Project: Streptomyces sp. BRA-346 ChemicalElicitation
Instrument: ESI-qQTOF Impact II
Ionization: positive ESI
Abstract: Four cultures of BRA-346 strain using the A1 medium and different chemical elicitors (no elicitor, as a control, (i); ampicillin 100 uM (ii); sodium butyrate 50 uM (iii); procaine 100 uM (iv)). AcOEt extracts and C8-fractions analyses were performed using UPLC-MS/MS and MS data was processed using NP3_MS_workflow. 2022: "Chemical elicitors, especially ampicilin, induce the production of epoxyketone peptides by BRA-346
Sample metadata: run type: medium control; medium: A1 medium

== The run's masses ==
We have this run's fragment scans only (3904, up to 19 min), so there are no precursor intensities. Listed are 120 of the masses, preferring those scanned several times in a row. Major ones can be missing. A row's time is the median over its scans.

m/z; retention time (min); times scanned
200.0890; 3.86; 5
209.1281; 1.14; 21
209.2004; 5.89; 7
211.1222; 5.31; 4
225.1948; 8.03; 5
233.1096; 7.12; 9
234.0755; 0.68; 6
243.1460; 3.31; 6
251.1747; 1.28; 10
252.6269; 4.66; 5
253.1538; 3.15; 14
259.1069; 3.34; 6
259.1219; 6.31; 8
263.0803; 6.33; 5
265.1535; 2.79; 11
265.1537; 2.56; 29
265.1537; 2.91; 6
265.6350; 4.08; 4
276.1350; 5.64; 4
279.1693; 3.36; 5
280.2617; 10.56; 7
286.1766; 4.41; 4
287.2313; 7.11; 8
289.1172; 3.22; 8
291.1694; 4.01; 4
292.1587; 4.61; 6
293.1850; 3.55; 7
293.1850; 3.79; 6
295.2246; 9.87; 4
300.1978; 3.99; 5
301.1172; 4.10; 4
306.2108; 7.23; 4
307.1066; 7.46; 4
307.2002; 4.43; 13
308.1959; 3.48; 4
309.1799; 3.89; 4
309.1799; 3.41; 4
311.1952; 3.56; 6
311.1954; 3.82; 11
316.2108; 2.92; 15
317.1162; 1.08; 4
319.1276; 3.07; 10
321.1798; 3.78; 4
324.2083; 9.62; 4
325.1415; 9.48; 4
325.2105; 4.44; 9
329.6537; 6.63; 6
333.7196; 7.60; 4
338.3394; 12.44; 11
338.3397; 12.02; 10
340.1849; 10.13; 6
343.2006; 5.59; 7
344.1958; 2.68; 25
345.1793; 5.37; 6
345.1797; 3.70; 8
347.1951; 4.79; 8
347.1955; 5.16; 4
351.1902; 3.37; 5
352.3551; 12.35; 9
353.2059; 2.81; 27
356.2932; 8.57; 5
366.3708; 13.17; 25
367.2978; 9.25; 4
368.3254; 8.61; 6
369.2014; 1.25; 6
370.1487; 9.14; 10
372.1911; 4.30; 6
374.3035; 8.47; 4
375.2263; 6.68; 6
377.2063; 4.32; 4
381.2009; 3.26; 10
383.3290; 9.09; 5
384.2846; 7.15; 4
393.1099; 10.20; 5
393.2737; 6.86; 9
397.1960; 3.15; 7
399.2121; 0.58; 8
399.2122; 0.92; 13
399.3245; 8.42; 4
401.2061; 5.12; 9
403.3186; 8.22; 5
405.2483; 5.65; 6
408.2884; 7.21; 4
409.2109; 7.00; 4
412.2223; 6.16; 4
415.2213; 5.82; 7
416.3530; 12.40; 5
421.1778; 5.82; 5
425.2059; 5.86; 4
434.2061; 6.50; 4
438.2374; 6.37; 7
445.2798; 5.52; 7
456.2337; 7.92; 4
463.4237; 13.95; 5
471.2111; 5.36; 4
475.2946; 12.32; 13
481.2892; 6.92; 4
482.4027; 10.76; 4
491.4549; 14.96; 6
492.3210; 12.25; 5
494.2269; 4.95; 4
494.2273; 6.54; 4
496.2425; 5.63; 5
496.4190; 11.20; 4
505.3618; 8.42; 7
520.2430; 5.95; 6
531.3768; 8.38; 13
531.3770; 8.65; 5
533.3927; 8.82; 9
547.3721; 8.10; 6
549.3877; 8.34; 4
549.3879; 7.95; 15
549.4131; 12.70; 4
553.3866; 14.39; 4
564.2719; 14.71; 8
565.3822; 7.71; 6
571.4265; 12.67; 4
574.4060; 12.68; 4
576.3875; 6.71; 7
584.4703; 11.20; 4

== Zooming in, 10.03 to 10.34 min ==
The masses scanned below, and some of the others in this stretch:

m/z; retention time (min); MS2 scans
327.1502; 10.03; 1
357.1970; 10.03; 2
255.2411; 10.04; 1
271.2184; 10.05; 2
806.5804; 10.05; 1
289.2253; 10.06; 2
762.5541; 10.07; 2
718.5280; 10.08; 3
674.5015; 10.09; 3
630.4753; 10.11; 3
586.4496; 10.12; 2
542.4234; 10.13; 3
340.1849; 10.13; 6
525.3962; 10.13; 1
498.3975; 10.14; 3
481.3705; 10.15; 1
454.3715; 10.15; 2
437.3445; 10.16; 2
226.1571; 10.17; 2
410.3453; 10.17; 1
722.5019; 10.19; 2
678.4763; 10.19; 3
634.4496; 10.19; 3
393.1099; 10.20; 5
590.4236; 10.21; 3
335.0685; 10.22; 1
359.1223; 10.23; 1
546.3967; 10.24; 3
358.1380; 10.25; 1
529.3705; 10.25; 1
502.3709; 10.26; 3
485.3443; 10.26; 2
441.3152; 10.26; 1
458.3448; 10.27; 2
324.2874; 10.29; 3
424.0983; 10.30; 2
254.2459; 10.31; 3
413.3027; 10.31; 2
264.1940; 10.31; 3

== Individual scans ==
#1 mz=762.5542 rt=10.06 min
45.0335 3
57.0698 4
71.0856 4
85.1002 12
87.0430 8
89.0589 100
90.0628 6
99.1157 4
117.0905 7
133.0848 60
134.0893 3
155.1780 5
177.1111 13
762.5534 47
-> Ion formula probably C37H80NO14+. Confidence 0.60. Likely class: Organooxygen compounds.
Candidates for C37H76O14 [M+NH4]+, with the chance of each:
0.12 CCCCCCCCCCOCC(C)OCCOCCOCCOCCOCCOCCOCCOCCOCCOCCOCCOCCO (in silico)
0.03 CCCCCCCCCCCOCCOCCOCCOCCOCCOCCOCCOCCOCCOCCOCCOCCOCCO
0.85 something else
Peak formulas, by exact mass:
762.5534 precursor
177.1111 C8H17O4+
155.1780 C11H23+
133.0848 C6H13O3+
117.0905 C6H13O2+
89.0589 C4H9O2+
87.0430 C4H7O2+
85.1002 C6H13+
71.0856 C5H11+
57.0698 C4H9+

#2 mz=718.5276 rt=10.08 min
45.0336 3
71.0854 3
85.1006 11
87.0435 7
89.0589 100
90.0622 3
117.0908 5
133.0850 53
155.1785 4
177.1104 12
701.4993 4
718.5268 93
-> Likely formula C35H72O13 ([M+NH4]+, ion C35H76NO13+). Confidence 0.99.
Candidates for C35H72O13 [M+NH4]+, with the chance of each:
0.48 CCCCCCCCCCCOCCOCCOCCOCCOCCOCCOCCOCCOCCOCCOCCOCCO
0.52 something else
Peak formulas, by exact mass:
718.5268 precursor
701.4993 C35H73O13+ loss of NH3
177.1104 C8H17O4+
155.1785 C11H23+
133.0850 C6H13O3+
117.0908 C6H13O2+
89.0589 C4H9O2+
87.0435 C4H7O2+
85.1006 C6H13+

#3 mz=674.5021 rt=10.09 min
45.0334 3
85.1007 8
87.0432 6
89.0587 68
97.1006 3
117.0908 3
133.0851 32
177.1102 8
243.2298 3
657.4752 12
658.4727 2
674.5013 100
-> Tentatively CCCCCCCCCCCOCCOCCOCCOCCOCCOCCOCCOCCOCCOCCOCCO or a related isomer (C33H68O12, [M+NH4]+). Confidence 0.61.
Peak formulas, by exact mass:
674.5013 precursor
657.4752 C33H69O12+ loss of NH3
243.2298 C15H31O2+
177.1102 C8H17O4+
133.0851 C6H13O3+
117.0908 C6H13O2+
89.0587 C4H9O2+
87.0432 C4H7O2+
85.1007 C6H13+
45.0334 C2H5O+

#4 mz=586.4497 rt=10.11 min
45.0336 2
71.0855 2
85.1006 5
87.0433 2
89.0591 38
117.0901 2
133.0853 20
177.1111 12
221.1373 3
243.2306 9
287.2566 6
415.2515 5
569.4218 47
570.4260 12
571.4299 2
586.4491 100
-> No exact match. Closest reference: Polidocanol, CCCCCCCCCCCCOCCOCCOCCOCCOCCOCCOCCOCCOCCO ([M+NH4]+ 600.4681), shifted by -14.0157 (-CH2). (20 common, 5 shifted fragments) That gives C29H60O10 ([M+NH4]+). The link is tentative.
Peak formulas, by exact mass:
586.4491 precursor
569.4218 C29H61O10+ loss of NH3
415.2515 C18H39O10+ loss of C11H25N
287.2566 C17H35O3+
243.2306 C15H31O2+
221.1373 C10H21O5+
177.1111 C8H17O4+
133.0853 C6H13O3+
117.0901 C6H13O2+
89.0591 C4H9O2+
87.0433 C4H7O2+
85.1006 C6H13+
71.0855 C5H11+
45.0336 C2H5O+

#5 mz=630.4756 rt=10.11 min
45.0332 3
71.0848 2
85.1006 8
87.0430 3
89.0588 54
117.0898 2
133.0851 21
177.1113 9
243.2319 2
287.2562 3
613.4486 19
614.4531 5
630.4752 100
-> Tentatively CCCCCCCCCCCOCCOCCOCCOCCOCCOCCOCCOCCOCCOCCO or a related isomer (C31H64O11, [M+NH4]+). Confidence 0.58. Likely class: Organooxygen compounds.
Peak formulas, by exact mass:
630.4752 precursor
613.4486 C31H65O11+ loss of NH3
287.2562 C17H35O3+
243.2319 C15H31O2+
177.1113 C8H17O4+
133.0851 C6H13O3+
117.0898 C6H13O2+
89.0588 C4H9O2+
87.0430 C4H7O2+
85.1006 C6H13+
45.0332 C2H5O+

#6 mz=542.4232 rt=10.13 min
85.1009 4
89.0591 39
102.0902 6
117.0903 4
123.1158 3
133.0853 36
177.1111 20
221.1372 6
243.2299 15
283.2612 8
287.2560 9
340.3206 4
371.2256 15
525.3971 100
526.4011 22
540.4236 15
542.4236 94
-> Likely formula C27H56O9 ([M+NH4]+, ion C27H60NO9+). Confidence 0.96.
Candidates for C27H56O9 [M+NH4]+, with the chance of each:
0.49 CCCCCCCCCCCOCCOCCOCCOCCOCCOCCOCCOCCO
0.51 something else
Peak formulas, by exact mass:
542.4236 precursor
525.3971 C27H57O9+ loss of NH3
371.2256 C16H35O9+ loss of C11H25N
287.2560 C17H35O3+
283.2612 C18H35O2+
243.2299 C15H31O2+
221.1372 C10H21O5+
177.1111 C8H17O4+
133.0853 C6H13O3+
89.0591 C4H9O2+
85.1009 C6H13+

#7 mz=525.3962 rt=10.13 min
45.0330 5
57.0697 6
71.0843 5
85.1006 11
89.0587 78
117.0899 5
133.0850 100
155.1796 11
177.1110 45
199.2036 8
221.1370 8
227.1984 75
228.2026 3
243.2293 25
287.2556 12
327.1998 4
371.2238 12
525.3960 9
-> Comes out with scan 6, and the two masses fit one molecule, C27H56O9, as [M+NH4]+ there and [M+H]+ here. The ion is then C27H57O9+.
Candidates for C27H56O9 [M+H]+, with the chance of each:
0.28 CCCCCCCCCCCOCCOCCOCCOCCOCCOCCOCCOCCO
0.72 something else
Peak formulas, by exact mass:
525.3960 precursor
371.2238 C16H35O9+ loss of C11H22
287.2556 C17H35O3+
243.2293 C15H31O2+
227.1984 C14H27O2+
221.1370 C10H21O5+
199.2036 C13H27O+
177.1110 C8H17O4+
155.1796 C11H23+
133.0850 C6H13O3+
117.0899 C6H13O2+
89.0587 C4H9O2+
85.1006 C6H13+
71.0843 C5H11+
57.0697 C4H9+
45.0330 C2H5O+

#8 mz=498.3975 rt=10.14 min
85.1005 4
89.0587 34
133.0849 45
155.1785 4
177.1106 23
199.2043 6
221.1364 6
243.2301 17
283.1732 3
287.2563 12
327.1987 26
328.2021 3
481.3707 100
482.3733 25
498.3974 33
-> Tentatively CCCCCCCCCCCOCCOCCOCCOCCOCCOCCOCCO or a related isomer (C25H52O8, [M+NH4]+). Confidence 0.52.
Peak formulas, by exact mass:
498.3974 precursor
481.3707 C25H53O8+ loss of NH3
327.1987 C14H31O8+ loss of C11H25N
243.2301 C15H31O2+
221.1364 C10H21O5+
199.2043 C13H27O+
177.1106 C8H17O4+
133.0849 C6H13O3+
89.0587 C4H9O2+

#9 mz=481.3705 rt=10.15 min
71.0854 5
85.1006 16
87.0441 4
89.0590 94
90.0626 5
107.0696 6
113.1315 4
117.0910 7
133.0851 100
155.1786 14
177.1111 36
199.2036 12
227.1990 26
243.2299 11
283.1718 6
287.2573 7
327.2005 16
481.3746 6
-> Comes out with scan 8, and together they fit one molecule, C25H52O8, as [M+NH4]+ there and [M+H]+ here. So this ion is probably C25H53O8+.
Candidates for C25H52O8 [M+H]+, with the chance of each:
0.34 CCCCCCCCCCCOCCOCCOCCOCCOCCOCCOCCO
0.66 something else
Peak formulas, by exact mass:
481.3746 precursor
327.2005 C14H31O8+ loss of C11H22
287.2573 C17H35O3+ loss of C8H18O5
283.1718 C12H27O7+ loss of C13H26O
243.2299 C15H31O2+
227.1990 C14H27O2+
199.2036 C13H27O+
177.1111 C8H17O4+
155.1786 C11H23+
133.0851 C6H13O3+
117.0910 C6H13O2+
113.1315 C8H17+
107.0696 C4H11O3+
89.0590 C4H9O2+
87.0441 C4H7O2+
85.1006 C6H13+
71.0854 C5H11+

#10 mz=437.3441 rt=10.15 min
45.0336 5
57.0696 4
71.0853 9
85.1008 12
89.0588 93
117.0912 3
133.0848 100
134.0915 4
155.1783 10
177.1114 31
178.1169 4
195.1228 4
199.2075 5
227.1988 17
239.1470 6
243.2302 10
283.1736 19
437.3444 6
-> Likely formula C23H48O7 ([M+H]+, ion C23H49O7+). Confidence 0.91. Likely class: Organooxygen compounds.
Candidates for C23H48O7 [M+H]+, with the chance of each:
0.40 CCCCCCCCCCCOCCOCCOCCOCCOCCOCCO
0.60 something else
Peak formulas, by exact mass:
437.3444 precursor
283.1736 C12H27O7+ loss of C11H22
243.2302 C15H31O2+ loss of C8H18O5
239.1470 C10H23O6+ loss of C13H26O
227.1988 C14H27O2+
195.1228 C8H19O5+
177.1114 C8H17O4+
155.1783 C11H23+
133.0848 C6H13O3+
89.0588 C4H9O2+
85.1008 C6H13+
71.0853 C5H11+
57.0696 C4H9+
45.0336 C2H5O+

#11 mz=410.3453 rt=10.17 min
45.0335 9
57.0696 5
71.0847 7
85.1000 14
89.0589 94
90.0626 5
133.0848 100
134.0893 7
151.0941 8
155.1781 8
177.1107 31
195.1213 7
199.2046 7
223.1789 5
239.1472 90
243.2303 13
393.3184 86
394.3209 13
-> Tentatively 2-[2-[2-[2-(2-undecoxyethoxy)ethoxy]ethoxy]ethoxy]ethanol, CCCCCCCCCCCOCCOCCOCCOCCOCCO or a related isomer (C21H44O6, [M+NH4]+). Confidence 0.64.
Peak formulas, by exact mass:
393.3184 C21H45O6+ loss of NH3
239.1472 C10H23O6+ loss of C11H25N
199.2046 C13H27O+
195.1213 C8H19O5+
155.1781 C11H23+
85.1000 C6H13+
71.0847 C5H11+
57.0696 C4H9+
45.0335 C2H5O+

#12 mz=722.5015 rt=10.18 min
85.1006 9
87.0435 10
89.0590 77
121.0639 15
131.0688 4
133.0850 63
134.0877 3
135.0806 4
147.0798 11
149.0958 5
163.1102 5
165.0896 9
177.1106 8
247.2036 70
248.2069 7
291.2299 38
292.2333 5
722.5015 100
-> Tentatively CCCCCCCCCc1ccc(OCCOCCOCCOCCOCCOCCOCCOCCOCCOCCOCCO)cc1 or a related isomer (C37H68O12, [M+NH4]+). Confidence 0.52. Likely class: Phenol ethers.
Candidates for C37H68O12 [M+NH4]+, with the chance of each:
0.37 CCCCCCCCCc1ccc(OCCOCCOCCOCCOCCOCCOCCOCCOCCOCCOCCO)cc1
0.11 CCCCCCC(C)(C)c1ccc(OCCOCCOCCOCCOCCOCCOCCOCCOCCOCCOCCO)cc1
0.06 CCC(C)CCC(CC)c1ccc(OCCOCCOCCOCCOCCOCCOCCOCCOCCOCCOCCO)cc1
0.46 something else
Peak formulas, by exact mass:
722.5015 precursor
291.2299 C19H31O2+
247.2036 C17H27O+
177.1106 C8H17O4+
165.0896 C10H13O2+
163.1102 C11H15O+
149.0958 C10H13O+
147.0798 C10H11O+
135.0806 C9H11O+
133.0850 C6H13O3+
131.0688 C6H11O3+
121.0639 C8H9O+
89.0590 C4H9O2+
87.0435 C4H7O2+
85.1006 C6H13+

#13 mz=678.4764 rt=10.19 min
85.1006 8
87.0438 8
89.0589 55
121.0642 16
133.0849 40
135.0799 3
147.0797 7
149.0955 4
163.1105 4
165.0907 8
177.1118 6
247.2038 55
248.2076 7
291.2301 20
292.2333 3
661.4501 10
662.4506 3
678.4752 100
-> Tentatively CCCCCCCCCc1ccc(OCCOCCOCCOCCOCCOCCOCCOCCOCCOCCO)cc1 or a related isomer (C35H64O11, [M+NH4]+). Confidence 0.52.
Candidates for C35H64O11 [M+NH4]+, with the chance of each:
0.17 CCCCCCCCCc1ccc(OCCOCCOCCOCCOCCOCCOCCOCCOCCOCCO)cc1
0.14 CCCCCCC(C)(C)c1ccc(OCCOCCOCCOCCOCCOCCOCCOCCOCCOCCO)cc1
0.06 CC(C)CC(C)CC(C)c1ccc(OCCOCCOCCOCCOCCOCCOCCOCCOCCOCCO)cc1
0.63 something else
Peak formulas, by exact mass:
678.4752 precursor
661.4501 C35H65O11+ loss of NH3
291.2301 C19H31O2+
247.2038 C17H27O+
177.1118 C8H17O4+
165.0907 C10H13O2+
163.1105 C11H15O+
149.0955 C10H13O+
147.0797 C10H11O+
135.0799 C9H11O+
133.0849 C6H13O3+
121.0642 C8H9O+
89.0589 C4H9O2+
87.0438 C4H7O2+
85.1006 C6H13+

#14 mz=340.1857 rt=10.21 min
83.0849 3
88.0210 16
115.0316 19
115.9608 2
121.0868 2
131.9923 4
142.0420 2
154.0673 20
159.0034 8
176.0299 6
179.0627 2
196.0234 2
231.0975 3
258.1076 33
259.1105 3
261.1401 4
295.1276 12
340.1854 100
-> Likely formula C17H29N3S2 ([M+H]+, ion C17H30N3S2+). Confidence 0.76.
Peak formulas, by exact mass:
340.1854 precursor
295.1276 C15H23N2S2+ loss of C2H7N
261.1401 C15H21N2S+
258.1076 C11H20N3S2+ loss of C6H10
231.0975 C10H19N2S2+ loss of C7H11N
196.0234 C9H10NS2+ loss of C8H20N2
179.0627 C9H11N2S+ loss of C8H19NS
176.0299 C5H10N3S2+ loss of C12H20
159.0034 C5H7N2S2+ loss of C12H23N
154.0673 C8H12NS+ loss of C9H18N2S
142.0420 C5H8N3S+ loss of C12H22S
131.9923 C4H6NS2+
115.9608 C3H2NS2+
115.0316 C4H7N2S+
88.0210 C3H6NS+
83.0849 C6H11+

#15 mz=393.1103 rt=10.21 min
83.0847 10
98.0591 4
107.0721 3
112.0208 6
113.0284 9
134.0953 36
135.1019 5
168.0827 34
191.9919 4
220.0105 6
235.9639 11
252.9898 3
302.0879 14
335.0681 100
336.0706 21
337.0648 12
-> Low-mass fragments fit 134.0953 C9H12N+, 83.0847 C6H11+. Tentative formulas, best first: C18H21N2O6S+, score 0.12.

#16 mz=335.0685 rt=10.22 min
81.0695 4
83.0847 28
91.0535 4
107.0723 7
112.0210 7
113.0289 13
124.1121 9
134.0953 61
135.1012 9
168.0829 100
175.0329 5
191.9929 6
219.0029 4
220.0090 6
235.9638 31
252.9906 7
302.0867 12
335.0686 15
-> Likely formula C16H18N2S3 ([M+H]+, ion C16H19N2S3+). Confidence 0.81. Likely class: Benzothiazoles.
Candidates for C16H18N2S3 [M+H]+, with the chance of each:
0.38 S=C(Sc1nc2ccccc2s1)N1CC2CCC(CC2)C1
0.62 something else
Peak formulas, by exact mass:
335.0686 precursor
252.9906 C10H9N2S3+ loss of C6H10
235.9638 C10H6NS3+ loss of C6H13N
219.0029 C10H7N2S2+ loss of C6H12S
191.9929 C9H6NS2+ loss of C7H13NS
168.0829 C9H14NS+ loss of C7H5NS2
134.0953 C9H12N+
124.1121 C8H14N+
112.0210 C5H6NS+
91.0535 C7H7+
83.0847 C6H11+
81.0695 C6H9+

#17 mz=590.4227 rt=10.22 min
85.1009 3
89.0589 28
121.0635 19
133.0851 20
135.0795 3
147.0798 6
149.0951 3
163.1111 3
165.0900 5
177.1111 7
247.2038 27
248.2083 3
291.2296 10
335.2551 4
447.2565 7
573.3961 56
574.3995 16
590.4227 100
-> Likely formula C31H56O9 ([M+NH4]+, ion C31H60NO9+). Confidence 0.79.
Candidates for C31H56O9 [M+NH4]+, with the chance of each:
0.19 CCCCCCC(C)(C)c1ccc(OCCOCCOCCOCCOCCOCCOCCOCCO)cc1
0.18 CCCCCCCCCc1ccc(OCCOCCOCCOCCOCCOCCOCCOCCO)cc1
0.63 something else
Peak formulas, by exact mass:
590.4227 precursor
573.3961 C31H57O9+ loss of NH3
447.2565 C22H39O9+ loss of C9H21N
291.2296 C19H31O2+
247.2038 C17H27O+
165.0900 C10H13O2+
163.1111 C11H15O+
149.0951 C10H13O+
147.0798 C10H11O+
135.0795 C9H11O+
121.0635 C8H9O+
85.1009 C6H13+

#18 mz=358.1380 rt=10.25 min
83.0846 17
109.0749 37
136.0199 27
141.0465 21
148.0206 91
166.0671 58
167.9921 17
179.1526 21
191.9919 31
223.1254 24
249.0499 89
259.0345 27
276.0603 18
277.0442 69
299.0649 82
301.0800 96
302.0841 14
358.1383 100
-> Neutral losses: C3H9N to 299.0649. Low-mass fragments fit 83.0846 C6H11+.

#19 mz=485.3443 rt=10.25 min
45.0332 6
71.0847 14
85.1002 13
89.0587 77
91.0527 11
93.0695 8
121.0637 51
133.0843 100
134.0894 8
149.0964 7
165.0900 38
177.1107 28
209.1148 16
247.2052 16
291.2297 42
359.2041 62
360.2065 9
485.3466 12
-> Tentatively CCCCCCCCCc1ccc(OCCOCCOCCOCCOCCOCCO)cc1 or a related isomer (C27H48O7, [M+H]+). Confidence 0.52.
Candidates for C27H48O7 [M+H]+, with the chance of each:
0.32 CCCCCCCCCc1ccc(OCCOCCOCCOCCOCCOCCO)cc1
0.12 CCCCCCC(C)(C)c1ccc(OCCOCCOCCOCCOCCOCCO)cc1
0.04 CCC(C)CCC(CC)c1ccc(OCCOCCOCCOCCOCCOCCO)cc1
0.52 something else
Peak formulas, by exact mass:
485.3466 precursor
359.2041 C18H31O7+ loss of C9H18
291.2297 C19H31O2+ loss of C8H18O5
247.2052 C17H27O+
209.1148 C12H17O3+
165.0900 C10H13O2+
149.0964 C10H13O+
121.0637 C8H9O+
93.0695 C7H9+
91.0527 C7H7+
85.1002 C6H13+
71.0847 C5H11+
45.0332 C2H5O+

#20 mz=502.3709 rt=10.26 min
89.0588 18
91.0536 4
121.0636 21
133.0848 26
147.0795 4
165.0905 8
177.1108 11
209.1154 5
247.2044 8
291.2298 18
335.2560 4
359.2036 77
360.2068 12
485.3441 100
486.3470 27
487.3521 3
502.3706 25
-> Comes out with scan 19, and together they fit one molecule, C27H48O7, as [M+H]+ there and [M+NH4]+ here. That would make the ion C27H52NO7+.
Candidates for C27H48O7 [M+NH4]+, with the chance of each:
0.13 CCCCCCC(C)(C)c1ccc(OCCOCCOCCOCCOCCOCCO)cc1
0.12 CCCCCCCCCc1ccc(OCCOCCOCCOCCOCCOCCO)cc1
0.75 something else
Peak formulas, by exact mass:
502.3706 precursor
485.3441 C27H49O7+ loss of NH3
359.2036 C18H31O7+ loss of C9H21N
247.2044 C17H27O+
209.1154 C12H17O3+
165.0905 C10H13O2+
121.0636 C8H9O+
91.0536 C7H7+

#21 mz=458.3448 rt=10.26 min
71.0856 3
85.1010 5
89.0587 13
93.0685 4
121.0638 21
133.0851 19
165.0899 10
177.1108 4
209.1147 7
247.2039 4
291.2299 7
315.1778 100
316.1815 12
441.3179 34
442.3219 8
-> Tentatively CCCCCCC(C)(C)c1ccc(OCCOCCOCCOCCOCCO)cc1 or a related isomer (C25H44O6, [M+NH4]+). Confidence 0.52.
Candidates for C25H44O6 [M+NH4]+, with the chance of each:
0.40 CCCCCCC(C)(C)c1ccc(OCCOCCOCCOCCOCCO)cc1
0.12 CCCCCCCCCc1ccc(OCCOCCOCCOCCOCCO)cc1
0.03 CCC(C)CCC(CC)c1ccc(OCCOCCOCCOCCOCCO)cc1
0.45 something else
Peak formulas, by exact mass:
441.3179 C25H45O6+ loss of NH3
315.1778 C16H27O6+ loss of C9H21N
209.1147 C12H17O3+
165.0899 C10H13O2+
121.0638 C8H9O+
85.1010 C6H13+

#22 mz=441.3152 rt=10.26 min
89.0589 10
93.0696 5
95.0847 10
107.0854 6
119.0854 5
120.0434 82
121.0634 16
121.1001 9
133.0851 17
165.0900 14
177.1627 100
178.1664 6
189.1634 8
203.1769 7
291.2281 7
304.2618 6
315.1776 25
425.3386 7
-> Appears at about the same time as scan 21, and the two masses fit one molecule, C25H44O6, as [M+NH4]+ there and [M+H]+ here. The ion is then C25H45O6+.
Candidates for C25H44O6 [M+H]+, with the chance of each:
0.17 CCCCCCC(C)(C)c1ccc(OCCOCCOCCOCCOCCO)cc1
0.16 CCCCCCCCCc1ccc(OCCOCCOCCOCCOCCO)cc1
0.67 something else
Peak formulas, by exact mass:
315.1776 C16H27O6+ loss of C9H18
291.2281 C19H31O2+ loss of C6H14O4
203.1769 C15H23+
189.1634 C14H21+
177.1627 C13H21+
165.0900 C10H13O2+
121.1001 C9H13+
121.0634 C8H9O+
119.0854 C9H11+
107.0854 C8H11+
95.0847 C7H11+
93.0696 C7H9+

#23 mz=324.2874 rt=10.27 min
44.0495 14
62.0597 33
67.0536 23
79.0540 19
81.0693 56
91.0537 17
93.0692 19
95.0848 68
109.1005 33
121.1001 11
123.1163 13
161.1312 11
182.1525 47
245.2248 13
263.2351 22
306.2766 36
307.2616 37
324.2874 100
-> [M+H]+ of NAE 18:2, C20H37NO2 (rule-based lipid annotation).
Peak formulas, by exact mass:
324.2874 precursor
307.2616 C20H35O2+ loss of NH3
306.2766 C20H36NO+ loss of H2O
263.2351 C18H31O+ loss of C2H7NO
245.2248 C18H29+
182.1525 C11H20NO+ loss of C9H18O
161.1312 C12H17+
123.1163 C9H15+
121.1001 C9H13+
109.1005 C8H13+
95.0848 C7H11+
93.0692 C7H9+
91.0537 C7H7+
81.0693 C6H9+
79.0540 C6H7+
67.0536 C5H7+
62.0597 C2H8NO+
44.0495 C2H6N+

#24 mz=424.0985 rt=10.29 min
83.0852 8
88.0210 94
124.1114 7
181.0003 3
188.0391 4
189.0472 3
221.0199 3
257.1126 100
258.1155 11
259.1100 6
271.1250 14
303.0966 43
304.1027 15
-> Low-mass fragments fit 124.1114 C8H14N+, 83.0852 C6H11+. Tentative formulas, best first: C14H22N3O10S+, score 0.14.

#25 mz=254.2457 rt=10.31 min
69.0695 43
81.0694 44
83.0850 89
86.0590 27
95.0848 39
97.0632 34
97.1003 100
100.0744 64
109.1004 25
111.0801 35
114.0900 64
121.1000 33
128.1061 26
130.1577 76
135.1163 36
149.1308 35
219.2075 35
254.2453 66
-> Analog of FA 18:1 amide; mass difference -28.0313, -C2H4. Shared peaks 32, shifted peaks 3. Formula C16H31NO, [M+H]+. Likely change: C2H4 fewer (chain two carbons shorter). The formula is firmer than the structure.
Peak formulas, by exact mass:
254.2453 precursor
135.1163 C10H15+
128.1061 C7H14NO+ loss of C9H18
121.1000 C9H13+
114.0900 C6H12NO+ loss of C10H20
111.0801 C7H11O+ loss of C9H21N
109.1004 C8H13+ loss of C8H19NO
100.0744 C5H10NO+ loss of C11H22
97.1003 C7H13+ loss of C9H19NO
97.0632 C6H9O+ loss of C10H23N
95.0848 C7H11+ loss of C9H21NO
86.0590 C4H8NO+ loss of C12H24
83.0850 C6H11+ loss of C10H21NO
81.0694 C6H9+ loss of C10H23NO
69.0695 C5H9+ loss of C11H23NO

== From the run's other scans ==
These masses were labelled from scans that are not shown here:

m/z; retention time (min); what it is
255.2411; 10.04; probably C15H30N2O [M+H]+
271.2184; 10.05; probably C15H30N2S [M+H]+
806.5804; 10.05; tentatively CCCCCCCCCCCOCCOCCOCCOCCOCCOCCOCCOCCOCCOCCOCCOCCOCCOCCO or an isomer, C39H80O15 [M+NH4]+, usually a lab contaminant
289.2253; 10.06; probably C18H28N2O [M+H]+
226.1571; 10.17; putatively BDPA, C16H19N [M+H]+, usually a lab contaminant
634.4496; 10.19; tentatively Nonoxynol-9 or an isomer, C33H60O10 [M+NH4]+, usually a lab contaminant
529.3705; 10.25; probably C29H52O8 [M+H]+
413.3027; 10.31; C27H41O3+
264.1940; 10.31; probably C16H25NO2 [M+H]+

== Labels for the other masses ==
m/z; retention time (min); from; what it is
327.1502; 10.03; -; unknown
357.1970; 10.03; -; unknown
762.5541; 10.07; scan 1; tentatively C37H80NO14+, in a PEG-type series, so probably a contaminant
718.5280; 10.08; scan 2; probably C35H72O13 [M+NH4]+, in a PEG-type series, so probably a contaminant
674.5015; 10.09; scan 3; tentatively CCCCCCCCCCCOCCOCCOCCOCCOCCOCCOCCOCCOCCOCCOCCO or an isomer, C33H68O12 [M+NH4]+, usually a lab contaminant
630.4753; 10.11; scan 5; tentatively CCCCCCCCCCCOCCOCCOCCOCCOCCOCCOCCOCCOCCOCCO or an isomer, C31H64O11 [M+NH4]+, usually a lab contaminant
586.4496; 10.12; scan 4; probably C29H60O10 [M+NH4]+, in a PEG-type series, so probably a contaminant
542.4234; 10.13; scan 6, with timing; probably [M+NH4]+ of the molecule that gives 525.3962 (C27H56O9)
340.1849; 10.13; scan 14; probably C17H29N3S2 [M+H]+
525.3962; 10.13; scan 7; probably C27H56O9 [M+H]+
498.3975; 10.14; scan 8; tentatively CCCCCCCCCCCOCCOCCOCCOCCOCCOCCOCCO or an isomer, C25H52O8 [M+NH4]+, usually a lab contaminant
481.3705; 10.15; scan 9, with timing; probably [M+H]+ of the molecule that gives 498.3975 (tentatively CCCCCCCCCCCOCCOCCOCCOCCOCCOCCOCCO or an isomer), usually a lab contaminant
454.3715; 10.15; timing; probably [M+NH4]+ of the molecule that gives 437.3445 (C23H48O7)
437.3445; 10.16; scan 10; probably C23H48O7 [M+H]+
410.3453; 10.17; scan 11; tentatively 2-[2-[2-[2-(2-undecoxyethoxy)ethoxy]ethoxy]ethoxy]ethanol or an isomer, C21H44O6 [M+NH4]+, usually a lab contaminant
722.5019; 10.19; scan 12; tentatively CCCCCCCCCc1ccc(OCCOCCOCCOCCOCCOCCOCCOCCOCCOCCOCCO)cc1 or an isomer, C37H68O12 [M+NH4]+, usually a lab contaminant
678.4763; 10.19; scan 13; tentatively CCCCCCCCCc1ccc(OCCOCCOCCOCCOCCOCCOCCOCCOCCOCCO)cc1 or an isomer, C35H64O11 [M+NH4]+, usually a lab contaminant
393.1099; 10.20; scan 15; unknown
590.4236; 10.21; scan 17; probably C31H56O9 [M+NH4]+, in a PEG-type series, so probably a contaminant
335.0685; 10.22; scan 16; probably C16H18N2S3 [M+H]+
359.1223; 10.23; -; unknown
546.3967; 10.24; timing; probably [M+NH4]+ of the molecule that gives 529.3705 (C29H52O8)
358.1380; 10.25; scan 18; unknown
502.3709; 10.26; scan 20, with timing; probably [M+NH4]+ of the molecule that gives 485.3443 (tentatively CCCCCCCCCc1ccc(OCCOCCOCCOCCOCCOCCO)cc1 or an isomer), usually a lab contaminant
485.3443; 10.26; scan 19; tentatively CCCCCCCCCc1ccc(OCCOCCOCCOCCOCCOCCO)cc1 or an isomer, C27H48O7 [M+H]+, usually a lab contaminant
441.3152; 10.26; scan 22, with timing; probably [M+H]+ of the molecule that gives 458.3448 (tentatively CCCCCCC(C)(C)c1ccc(OCCOCCOCCOCCOCCO)cc1 or an isomer), usually a lab contaminant
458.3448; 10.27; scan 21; tentatively CCCCCCC(C)(C)c1ccc(OCCOCCOCCOCCOCCO)cc1 or an isomer, C25H44O6 [M+NH4]+, usually a lab contaminant
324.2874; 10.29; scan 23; NAE 18:2, C20H37NO2 [M+H]+
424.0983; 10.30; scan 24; unknown
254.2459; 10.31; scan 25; probably C16H31NO [M+H]+

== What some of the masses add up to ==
- At 10.13 min, 2 masses probably come from one molecule, C27H56O9: 525.3962 [M+H]+ and 542.4234 [M+NH4]+.
- At 10.14 min, 2 masses probably come from one molecule, tentatively CCCCCCCCCCCOCCOCCOCCOCCOCCOCCOCCO or an isomer (C25H52O8), usually a lab contaminant: 498.3975 [M+NH4]+ and 481.3705 [M+H]+.
- At 10.16 min, 2 masses probably come from one molecule, C23H48O7: 437.3445 [M+H]+ and 454.3715 [M+NH4]+.
- At 10.25 min, 2 masses probably come from one molecule, C29H52O8: 529.3705 [M+H]+ and 546.3967 [M+NH4]+.
- At 10.26 min, 2 masses probably come from one molecule, tentatively CCCCCCCCCc1ccc(OCCOCCOCCOCCOCCOCCO)cc1 or an isomer (C27H48O7), usually a lab contaminant: 485.3443 [M+H]+ and 502.3709 [M+NH4]+.
- At 10.27 min, 2 masses probably come from one molecule, tentatively CCCCCCC(C)(C)c1ccc(OCCOCCOCCOCCOCCO)cc1 or an isomer (C25H44O6), usually a lab contaminant: 458.3448 [M+NH4]+ and 441.3152 [M+H]+.